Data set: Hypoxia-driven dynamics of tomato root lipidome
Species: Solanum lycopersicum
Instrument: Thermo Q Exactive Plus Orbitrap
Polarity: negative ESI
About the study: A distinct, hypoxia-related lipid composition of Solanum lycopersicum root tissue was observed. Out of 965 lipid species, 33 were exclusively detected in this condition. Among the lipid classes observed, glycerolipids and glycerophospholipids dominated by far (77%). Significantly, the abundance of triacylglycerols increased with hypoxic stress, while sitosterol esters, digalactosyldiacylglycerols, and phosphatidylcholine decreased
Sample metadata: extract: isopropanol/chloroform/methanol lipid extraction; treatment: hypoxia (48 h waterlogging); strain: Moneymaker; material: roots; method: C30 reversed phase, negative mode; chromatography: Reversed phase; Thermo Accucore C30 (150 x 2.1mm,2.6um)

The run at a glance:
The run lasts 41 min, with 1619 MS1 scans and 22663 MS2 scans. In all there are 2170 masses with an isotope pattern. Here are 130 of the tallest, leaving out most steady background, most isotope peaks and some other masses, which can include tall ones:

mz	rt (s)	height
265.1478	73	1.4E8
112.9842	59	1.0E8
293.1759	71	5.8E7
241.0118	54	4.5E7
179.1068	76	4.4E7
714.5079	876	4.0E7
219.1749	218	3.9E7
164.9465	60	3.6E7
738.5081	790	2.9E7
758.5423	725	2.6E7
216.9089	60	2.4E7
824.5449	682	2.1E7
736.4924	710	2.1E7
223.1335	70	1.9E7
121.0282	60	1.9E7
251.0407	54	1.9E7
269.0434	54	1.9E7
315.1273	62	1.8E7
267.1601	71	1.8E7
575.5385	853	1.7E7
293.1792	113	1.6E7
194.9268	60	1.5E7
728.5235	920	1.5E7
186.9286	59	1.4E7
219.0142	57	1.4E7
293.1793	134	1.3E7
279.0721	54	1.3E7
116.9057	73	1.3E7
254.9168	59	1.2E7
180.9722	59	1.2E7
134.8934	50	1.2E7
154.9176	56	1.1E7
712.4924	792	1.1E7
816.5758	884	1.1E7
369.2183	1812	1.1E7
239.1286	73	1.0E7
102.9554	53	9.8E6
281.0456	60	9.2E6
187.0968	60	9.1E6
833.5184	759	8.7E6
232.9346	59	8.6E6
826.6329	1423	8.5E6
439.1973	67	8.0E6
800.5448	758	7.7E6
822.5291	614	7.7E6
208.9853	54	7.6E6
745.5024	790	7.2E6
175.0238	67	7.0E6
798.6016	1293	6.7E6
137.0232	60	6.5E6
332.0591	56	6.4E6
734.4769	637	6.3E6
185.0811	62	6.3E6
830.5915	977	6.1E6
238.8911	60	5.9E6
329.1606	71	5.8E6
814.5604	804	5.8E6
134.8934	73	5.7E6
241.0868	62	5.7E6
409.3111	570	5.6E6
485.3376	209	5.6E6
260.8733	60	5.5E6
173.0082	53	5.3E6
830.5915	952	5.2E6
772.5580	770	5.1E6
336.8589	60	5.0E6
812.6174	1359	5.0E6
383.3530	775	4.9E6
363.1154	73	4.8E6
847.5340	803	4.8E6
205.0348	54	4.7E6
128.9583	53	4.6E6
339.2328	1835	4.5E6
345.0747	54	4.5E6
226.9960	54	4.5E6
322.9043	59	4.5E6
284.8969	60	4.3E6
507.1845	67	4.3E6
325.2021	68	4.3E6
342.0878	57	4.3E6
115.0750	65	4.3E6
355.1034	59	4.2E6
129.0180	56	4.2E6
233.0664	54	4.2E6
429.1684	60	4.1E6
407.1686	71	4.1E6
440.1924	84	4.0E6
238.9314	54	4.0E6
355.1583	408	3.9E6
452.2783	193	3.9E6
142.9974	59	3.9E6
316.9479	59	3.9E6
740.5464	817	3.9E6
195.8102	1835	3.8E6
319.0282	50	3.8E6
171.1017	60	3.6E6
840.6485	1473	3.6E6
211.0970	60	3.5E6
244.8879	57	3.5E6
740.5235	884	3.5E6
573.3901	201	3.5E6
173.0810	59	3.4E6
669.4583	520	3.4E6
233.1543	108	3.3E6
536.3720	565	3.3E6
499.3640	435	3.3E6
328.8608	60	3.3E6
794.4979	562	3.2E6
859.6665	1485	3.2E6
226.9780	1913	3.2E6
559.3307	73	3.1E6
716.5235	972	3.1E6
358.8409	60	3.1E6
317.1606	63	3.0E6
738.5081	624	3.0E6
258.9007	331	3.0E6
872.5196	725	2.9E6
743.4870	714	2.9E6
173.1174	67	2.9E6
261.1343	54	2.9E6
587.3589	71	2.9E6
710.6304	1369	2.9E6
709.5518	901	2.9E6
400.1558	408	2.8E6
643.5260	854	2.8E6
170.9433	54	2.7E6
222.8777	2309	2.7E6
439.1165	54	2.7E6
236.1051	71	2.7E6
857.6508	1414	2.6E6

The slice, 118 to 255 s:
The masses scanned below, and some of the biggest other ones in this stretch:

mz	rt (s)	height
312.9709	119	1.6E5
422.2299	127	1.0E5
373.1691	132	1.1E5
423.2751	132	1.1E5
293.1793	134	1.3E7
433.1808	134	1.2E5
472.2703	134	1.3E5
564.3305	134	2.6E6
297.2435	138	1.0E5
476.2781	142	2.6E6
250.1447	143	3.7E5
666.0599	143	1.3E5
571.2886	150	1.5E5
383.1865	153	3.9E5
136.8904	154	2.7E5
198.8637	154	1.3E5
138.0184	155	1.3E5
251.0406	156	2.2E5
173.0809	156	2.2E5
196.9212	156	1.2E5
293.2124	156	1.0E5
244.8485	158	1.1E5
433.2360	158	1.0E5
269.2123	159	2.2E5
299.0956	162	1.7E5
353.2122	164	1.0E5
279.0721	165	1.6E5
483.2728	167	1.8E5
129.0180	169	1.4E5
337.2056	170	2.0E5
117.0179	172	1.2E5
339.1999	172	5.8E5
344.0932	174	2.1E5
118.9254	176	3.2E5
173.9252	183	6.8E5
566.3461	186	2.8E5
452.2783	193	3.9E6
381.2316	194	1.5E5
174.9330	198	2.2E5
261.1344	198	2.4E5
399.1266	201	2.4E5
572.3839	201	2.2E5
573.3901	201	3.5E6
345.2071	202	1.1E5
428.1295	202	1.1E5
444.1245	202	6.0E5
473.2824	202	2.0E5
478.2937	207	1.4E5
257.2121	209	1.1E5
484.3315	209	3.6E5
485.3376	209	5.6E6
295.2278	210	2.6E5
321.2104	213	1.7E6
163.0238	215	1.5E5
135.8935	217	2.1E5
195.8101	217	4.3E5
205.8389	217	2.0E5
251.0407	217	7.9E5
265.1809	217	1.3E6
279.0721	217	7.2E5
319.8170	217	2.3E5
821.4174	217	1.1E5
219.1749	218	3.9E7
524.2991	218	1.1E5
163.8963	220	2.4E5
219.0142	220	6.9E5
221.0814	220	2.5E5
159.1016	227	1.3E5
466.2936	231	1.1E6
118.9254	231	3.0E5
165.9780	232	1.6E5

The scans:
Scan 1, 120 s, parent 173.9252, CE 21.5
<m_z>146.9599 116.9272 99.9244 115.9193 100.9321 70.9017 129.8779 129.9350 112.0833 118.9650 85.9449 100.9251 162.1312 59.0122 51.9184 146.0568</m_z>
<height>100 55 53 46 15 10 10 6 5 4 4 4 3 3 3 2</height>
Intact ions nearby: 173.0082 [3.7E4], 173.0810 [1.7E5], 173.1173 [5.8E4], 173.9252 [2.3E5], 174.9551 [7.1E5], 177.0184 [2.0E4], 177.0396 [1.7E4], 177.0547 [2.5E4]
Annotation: Likely inorganic or metal-containing ion.

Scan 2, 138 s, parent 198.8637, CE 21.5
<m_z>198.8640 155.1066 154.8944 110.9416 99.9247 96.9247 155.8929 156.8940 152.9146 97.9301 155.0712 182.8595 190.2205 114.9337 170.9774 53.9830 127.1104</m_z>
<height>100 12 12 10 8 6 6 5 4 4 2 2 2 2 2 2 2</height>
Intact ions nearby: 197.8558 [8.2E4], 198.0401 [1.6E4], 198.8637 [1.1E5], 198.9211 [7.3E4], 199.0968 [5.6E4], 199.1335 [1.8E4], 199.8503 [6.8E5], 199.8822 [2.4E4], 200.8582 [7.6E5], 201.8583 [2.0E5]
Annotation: Likely inorganic or metal-containing ion. The spectrum may be mixed.

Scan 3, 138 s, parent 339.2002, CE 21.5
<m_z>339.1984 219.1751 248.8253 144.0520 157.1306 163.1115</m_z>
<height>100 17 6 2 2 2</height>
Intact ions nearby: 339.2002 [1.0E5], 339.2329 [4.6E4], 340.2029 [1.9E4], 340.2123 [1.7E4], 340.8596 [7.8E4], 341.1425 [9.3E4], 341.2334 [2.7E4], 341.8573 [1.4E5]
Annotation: Best ion formula, uncertain: C19H31O3S-. A better scan would help confirm this.

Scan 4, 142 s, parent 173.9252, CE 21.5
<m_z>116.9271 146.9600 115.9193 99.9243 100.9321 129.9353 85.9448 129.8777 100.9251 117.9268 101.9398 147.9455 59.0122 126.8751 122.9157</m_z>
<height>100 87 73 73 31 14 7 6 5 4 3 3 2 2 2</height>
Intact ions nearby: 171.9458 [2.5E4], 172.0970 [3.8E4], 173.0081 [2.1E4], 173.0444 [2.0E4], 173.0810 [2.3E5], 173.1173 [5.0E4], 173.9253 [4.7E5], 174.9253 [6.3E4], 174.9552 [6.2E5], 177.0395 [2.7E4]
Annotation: Likely inorganic or metal-containing ion.

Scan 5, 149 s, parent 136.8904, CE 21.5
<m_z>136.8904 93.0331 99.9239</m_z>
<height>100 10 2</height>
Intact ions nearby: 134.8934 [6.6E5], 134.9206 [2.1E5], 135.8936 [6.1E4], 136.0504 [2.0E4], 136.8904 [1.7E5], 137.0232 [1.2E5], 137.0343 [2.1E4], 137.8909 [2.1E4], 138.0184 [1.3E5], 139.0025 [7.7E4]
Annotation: Likely inorganic or metal-containing ion. A better scan would help confirm this.

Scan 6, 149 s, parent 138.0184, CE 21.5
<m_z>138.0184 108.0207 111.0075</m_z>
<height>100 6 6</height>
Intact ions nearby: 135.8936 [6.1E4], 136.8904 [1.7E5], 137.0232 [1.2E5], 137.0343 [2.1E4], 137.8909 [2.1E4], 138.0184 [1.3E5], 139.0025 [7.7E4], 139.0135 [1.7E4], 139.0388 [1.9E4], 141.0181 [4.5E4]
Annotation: Likely inorganic or metal-containing ion. A better scan would help confirm this.

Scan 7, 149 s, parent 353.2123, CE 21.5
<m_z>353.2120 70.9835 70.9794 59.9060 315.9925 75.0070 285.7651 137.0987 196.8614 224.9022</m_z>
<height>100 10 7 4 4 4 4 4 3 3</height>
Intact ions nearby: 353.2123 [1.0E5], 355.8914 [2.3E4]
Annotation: The ion is C23H29O3-. A better scan would help confirm this.

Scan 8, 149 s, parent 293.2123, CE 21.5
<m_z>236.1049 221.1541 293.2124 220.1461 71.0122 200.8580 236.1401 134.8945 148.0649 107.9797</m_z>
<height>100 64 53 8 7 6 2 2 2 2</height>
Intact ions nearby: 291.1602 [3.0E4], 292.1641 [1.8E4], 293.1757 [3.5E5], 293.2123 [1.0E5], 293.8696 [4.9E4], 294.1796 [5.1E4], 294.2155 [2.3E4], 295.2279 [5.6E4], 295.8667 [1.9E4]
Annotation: Best ion formula, uncertain: C18H29O3-. This spectrum alone may not be enough to confirm it. The spectrum may be mixed.

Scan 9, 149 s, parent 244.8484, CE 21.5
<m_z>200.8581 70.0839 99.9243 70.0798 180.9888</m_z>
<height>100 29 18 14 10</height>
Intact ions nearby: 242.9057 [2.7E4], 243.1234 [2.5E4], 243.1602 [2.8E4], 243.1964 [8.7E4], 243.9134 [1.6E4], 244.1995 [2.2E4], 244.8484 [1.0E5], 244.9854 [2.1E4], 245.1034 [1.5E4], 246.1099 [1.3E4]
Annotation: Likely inorganic or metal-containing ion. A better scan would help confirm this.

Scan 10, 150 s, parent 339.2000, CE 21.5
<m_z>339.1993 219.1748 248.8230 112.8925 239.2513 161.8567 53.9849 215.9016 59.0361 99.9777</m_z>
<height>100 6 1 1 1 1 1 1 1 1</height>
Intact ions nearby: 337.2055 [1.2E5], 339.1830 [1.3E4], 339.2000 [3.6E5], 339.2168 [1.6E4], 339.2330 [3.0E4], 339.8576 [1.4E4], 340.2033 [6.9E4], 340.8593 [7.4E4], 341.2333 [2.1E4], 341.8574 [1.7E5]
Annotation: Likely formula C19H32O3S ([M-H]-, ion C19H31O3S-). A better scan would help confirm this.

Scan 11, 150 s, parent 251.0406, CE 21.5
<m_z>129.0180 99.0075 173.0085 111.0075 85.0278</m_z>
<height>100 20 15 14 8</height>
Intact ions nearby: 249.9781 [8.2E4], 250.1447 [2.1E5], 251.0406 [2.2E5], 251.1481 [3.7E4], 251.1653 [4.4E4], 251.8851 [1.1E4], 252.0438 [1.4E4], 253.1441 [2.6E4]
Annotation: The ion is C8H11O9-.

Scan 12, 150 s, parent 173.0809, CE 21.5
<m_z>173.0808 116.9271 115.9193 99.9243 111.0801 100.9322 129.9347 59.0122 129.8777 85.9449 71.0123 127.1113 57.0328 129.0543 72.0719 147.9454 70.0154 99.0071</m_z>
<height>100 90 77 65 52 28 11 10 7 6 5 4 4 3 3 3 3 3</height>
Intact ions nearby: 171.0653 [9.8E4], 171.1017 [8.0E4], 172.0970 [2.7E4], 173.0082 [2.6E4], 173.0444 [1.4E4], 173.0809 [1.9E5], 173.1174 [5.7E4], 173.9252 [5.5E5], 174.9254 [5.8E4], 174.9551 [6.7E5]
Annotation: Likely inorganic or metal-containing ion.

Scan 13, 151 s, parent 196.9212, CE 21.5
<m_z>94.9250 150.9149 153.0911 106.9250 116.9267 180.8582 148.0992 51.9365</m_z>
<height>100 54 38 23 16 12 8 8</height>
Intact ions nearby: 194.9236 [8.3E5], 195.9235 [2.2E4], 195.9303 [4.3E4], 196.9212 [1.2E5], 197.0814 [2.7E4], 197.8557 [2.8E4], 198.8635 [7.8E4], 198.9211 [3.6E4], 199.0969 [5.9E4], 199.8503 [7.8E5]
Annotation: Likely inorganic or metal-containing ion. A better scan would help confirm this.

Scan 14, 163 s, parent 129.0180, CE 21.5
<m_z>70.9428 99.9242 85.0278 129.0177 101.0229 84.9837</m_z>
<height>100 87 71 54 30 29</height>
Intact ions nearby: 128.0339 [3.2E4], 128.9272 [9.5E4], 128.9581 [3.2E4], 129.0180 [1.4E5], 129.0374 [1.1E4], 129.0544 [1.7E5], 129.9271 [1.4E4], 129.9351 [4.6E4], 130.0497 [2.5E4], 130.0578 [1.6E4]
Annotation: Likely inorganic or metal-containing ion. The spectrum may be mixed.

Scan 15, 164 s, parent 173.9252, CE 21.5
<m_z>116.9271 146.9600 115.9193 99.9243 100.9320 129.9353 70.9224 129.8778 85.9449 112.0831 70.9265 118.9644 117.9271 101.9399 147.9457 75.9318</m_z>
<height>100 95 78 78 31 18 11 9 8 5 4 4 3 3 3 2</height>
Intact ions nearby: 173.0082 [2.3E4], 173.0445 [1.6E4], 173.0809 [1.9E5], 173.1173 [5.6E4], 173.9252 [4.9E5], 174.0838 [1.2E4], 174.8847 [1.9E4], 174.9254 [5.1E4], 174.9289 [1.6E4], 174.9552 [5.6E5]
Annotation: Likely inorganic or metal-containing ion.

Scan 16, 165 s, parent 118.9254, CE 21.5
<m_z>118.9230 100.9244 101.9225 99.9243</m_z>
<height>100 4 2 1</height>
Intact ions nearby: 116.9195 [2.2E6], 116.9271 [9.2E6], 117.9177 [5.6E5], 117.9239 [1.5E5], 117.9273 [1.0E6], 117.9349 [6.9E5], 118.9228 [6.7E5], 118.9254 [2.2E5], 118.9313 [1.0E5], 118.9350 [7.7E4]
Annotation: Likely inorganic or metal-containing ion.

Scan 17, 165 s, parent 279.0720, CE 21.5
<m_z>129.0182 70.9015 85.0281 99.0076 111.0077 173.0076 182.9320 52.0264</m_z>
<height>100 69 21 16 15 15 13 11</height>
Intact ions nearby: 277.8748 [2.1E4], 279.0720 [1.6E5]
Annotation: Mass differences fit C6H12O6 to 99.0076. Best ion formula, uncertain: C10H15O9-. A better scan would help confirm this.

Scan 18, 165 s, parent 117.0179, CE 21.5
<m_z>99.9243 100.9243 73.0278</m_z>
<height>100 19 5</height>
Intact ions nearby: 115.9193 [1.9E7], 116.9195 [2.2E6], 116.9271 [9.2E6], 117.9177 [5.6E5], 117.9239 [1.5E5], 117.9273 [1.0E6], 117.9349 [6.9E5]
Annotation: Likely inorganic or metal-containing ion. The spectrum may be mixed.

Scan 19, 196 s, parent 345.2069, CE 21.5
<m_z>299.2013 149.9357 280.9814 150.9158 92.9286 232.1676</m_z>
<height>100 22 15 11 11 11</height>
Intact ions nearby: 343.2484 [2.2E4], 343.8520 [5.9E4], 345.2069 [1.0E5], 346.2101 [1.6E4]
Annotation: The ion is C21H29O4-.

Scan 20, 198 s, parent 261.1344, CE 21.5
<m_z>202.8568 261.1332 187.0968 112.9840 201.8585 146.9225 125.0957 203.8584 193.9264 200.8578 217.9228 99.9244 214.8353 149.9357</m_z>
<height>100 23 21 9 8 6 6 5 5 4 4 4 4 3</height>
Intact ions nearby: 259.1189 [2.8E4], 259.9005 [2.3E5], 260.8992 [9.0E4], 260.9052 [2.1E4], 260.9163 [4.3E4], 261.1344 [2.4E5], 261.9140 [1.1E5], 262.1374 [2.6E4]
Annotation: Best ion formula, uncertain: C12H21O6-. Much of the strong signal is not assigned to this ion.

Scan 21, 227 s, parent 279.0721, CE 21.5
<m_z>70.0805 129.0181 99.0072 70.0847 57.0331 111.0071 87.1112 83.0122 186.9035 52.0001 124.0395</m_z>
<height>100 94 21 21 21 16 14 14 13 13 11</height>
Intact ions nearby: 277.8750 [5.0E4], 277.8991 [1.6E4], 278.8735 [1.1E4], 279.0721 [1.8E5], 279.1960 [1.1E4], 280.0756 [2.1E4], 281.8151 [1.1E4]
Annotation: Best ion formula, uncertain: C10H15O9-. A better scan would help confirm this. Much of the strong signal is not assigned to this ion.

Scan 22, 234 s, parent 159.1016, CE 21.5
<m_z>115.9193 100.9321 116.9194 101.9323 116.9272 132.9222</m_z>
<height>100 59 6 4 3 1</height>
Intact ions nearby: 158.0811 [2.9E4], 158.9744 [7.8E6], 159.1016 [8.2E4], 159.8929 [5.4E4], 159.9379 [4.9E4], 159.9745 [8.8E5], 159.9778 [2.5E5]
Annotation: Likely inorganic or metal-containing ion. The spectrum may be mixed.

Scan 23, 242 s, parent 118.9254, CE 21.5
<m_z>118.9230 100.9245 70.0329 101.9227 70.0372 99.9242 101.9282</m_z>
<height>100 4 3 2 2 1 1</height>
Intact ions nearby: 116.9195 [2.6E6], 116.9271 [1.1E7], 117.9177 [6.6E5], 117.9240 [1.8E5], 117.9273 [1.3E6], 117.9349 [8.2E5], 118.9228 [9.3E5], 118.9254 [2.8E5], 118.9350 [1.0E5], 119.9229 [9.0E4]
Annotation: Likely inorganic or metal-containing ion.

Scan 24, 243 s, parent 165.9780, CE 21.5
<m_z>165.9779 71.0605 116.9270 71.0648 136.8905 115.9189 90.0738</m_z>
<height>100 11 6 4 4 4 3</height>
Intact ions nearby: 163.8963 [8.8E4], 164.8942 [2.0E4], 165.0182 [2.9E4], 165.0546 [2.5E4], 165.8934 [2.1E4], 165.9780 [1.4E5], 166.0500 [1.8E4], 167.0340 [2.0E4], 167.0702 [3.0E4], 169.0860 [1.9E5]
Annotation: Likely inorganic or metal-containing ion. A better scan would help confirm this.

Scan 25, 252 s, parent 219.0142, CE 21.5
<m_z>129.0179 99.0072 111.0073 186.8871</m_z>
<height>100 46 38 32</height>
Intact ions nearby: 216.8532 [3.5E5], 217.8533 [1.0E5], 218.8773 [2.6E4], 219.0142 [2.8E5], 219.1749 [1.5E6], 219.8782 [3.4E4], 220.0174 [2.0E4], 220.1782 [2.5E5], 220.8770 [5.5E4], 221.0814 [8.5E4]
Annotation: Best ion formula, uncertain: C7H7O8-. A better scan would help confirm this. The spectrum may be mixed.

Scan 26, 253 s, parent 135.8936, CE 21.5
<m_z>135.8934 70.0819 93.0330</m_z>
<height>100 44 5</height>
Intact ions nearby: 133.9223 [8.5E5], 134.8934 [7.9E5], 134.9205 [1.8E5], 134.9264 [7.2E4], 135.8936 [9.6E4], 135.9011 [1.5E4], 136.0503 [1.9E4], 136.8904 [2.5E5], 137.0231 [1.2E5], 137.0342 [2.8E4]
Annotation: Likely inorganic or metal-containing ion. A better scan would help confirm this.

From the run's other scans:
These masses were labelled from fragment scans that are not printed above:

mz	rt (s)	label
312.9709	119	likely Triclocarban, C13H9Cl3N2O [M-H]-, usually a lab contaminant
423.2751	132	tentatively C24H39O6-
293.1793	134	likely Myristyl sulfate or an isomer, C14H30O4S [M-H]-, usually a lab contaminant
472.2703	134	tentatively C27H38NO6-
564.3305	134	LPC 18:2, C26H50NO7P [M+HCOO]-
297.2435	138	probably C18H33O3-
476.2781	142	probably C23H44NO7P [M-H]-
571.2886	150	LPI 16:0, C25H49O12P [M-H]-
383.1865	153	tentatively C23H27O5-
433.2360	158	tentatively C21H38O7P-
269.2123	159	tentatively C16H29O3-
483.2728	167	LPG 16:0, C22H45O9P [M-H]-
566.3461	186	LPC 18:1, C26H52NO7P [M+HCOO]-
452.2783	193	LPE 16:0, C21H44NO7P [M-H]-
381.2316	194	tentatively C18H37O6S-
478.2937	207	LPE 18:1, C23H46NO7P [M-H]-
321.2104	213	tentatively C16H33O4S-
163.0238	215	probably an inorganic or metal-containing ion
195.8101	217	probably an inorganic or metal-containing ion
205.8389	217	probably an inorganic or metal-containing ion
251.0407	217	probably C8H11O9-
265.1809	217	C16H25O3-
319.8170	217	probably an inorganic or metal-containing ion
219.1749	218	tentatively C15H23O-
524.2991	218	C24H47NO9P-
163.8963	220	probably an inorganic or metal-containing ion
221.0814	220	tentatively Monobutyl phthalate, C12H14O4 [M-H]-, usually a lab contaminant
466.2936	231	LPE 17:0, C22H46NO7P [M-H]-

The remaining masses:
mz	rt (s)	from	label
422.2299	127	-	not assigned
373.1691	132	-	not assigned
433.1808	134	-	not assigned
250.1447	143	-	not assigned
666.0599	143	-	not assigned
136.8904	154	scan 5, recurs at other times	probably an inorganic or metal-containing ion (perhaps background, or a peak's tail)
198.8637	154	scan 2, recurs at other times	probably an inorganic or metal-containing ion (perhaps background, or a peak's tail)
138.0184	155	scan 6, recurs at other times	probably an inorganic or metal-containing ion (perhaps background, or a peak's tail)
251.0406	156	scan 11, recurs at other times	probably C8H11O9- (perhaps background, or a peak's tail)
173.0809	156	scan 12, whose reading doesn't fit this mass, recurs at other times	not assigned (perhaps background, or a peak's tail)
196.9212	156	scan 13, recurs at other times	probably an inorganic or metal-containing ion (perhaps background, or a peak's tail)
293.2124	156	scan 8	tentatively C18H29O3- (the spectrum may be mixed)
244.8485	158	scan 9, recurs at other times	probably an inorganic or metal-containing ion (perhaps background, or a peak's tail)
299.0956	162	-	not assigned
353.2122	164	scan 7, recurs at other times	probably C23H29O3- (perhaps background, or a peak's tail)
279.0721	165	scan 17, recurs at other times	tentatively C10H15O9- (perhaps background, or a peak's tail)
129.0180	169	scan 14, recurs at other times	probably an inorganic or metal-containing ion (perhaps background, or a peak's tail)
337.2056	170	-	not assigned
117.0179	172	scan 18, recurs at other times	probably an inorganic or metal-containing ion (perhaps background, or a peak's tail)
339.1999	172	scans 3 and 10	probably C19H32O3S [M-H]-
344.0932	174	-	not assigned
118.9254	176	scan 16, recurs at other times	probably an inorganic or metal-containing ion (perhaps background, or a peak's tail)
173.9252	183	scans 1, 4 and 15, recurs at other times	probably an inorganic or metal-containing ion (perhaps background, or a peak's tail)
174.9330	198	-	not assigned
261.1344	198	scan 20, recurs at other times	tentatively C12H21O6- (the spectrum may be mixed) (perhaps background, or a peak's tail)
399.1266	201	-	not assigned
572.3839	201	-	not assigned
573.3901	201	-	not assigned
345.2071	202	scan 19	C21H29O4-
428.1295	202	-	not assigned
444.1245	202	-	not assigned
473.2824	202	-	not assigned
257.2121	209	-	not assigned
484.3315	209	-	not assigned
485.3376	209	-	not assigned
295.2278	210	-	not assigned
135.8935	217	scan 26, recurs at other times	probably an inorganic or metal-containing ion (perhaps background, or a peak's tail)
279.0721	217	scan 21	tentatively C10H15O9- (the spectrum may be mixed)
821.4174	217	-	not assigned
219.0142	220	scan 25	tentatively C7H7O8- (the spectrum may be mixed)
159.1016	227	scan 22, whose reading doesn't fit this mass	not assigned
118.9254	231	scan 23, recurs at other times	probably an inorganic or metal-containing ion (perhaps background, or a peak's tail)
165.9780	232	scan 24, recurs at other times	probably an inorganic or metal-containing ion (perhaps background, or a peak's tail)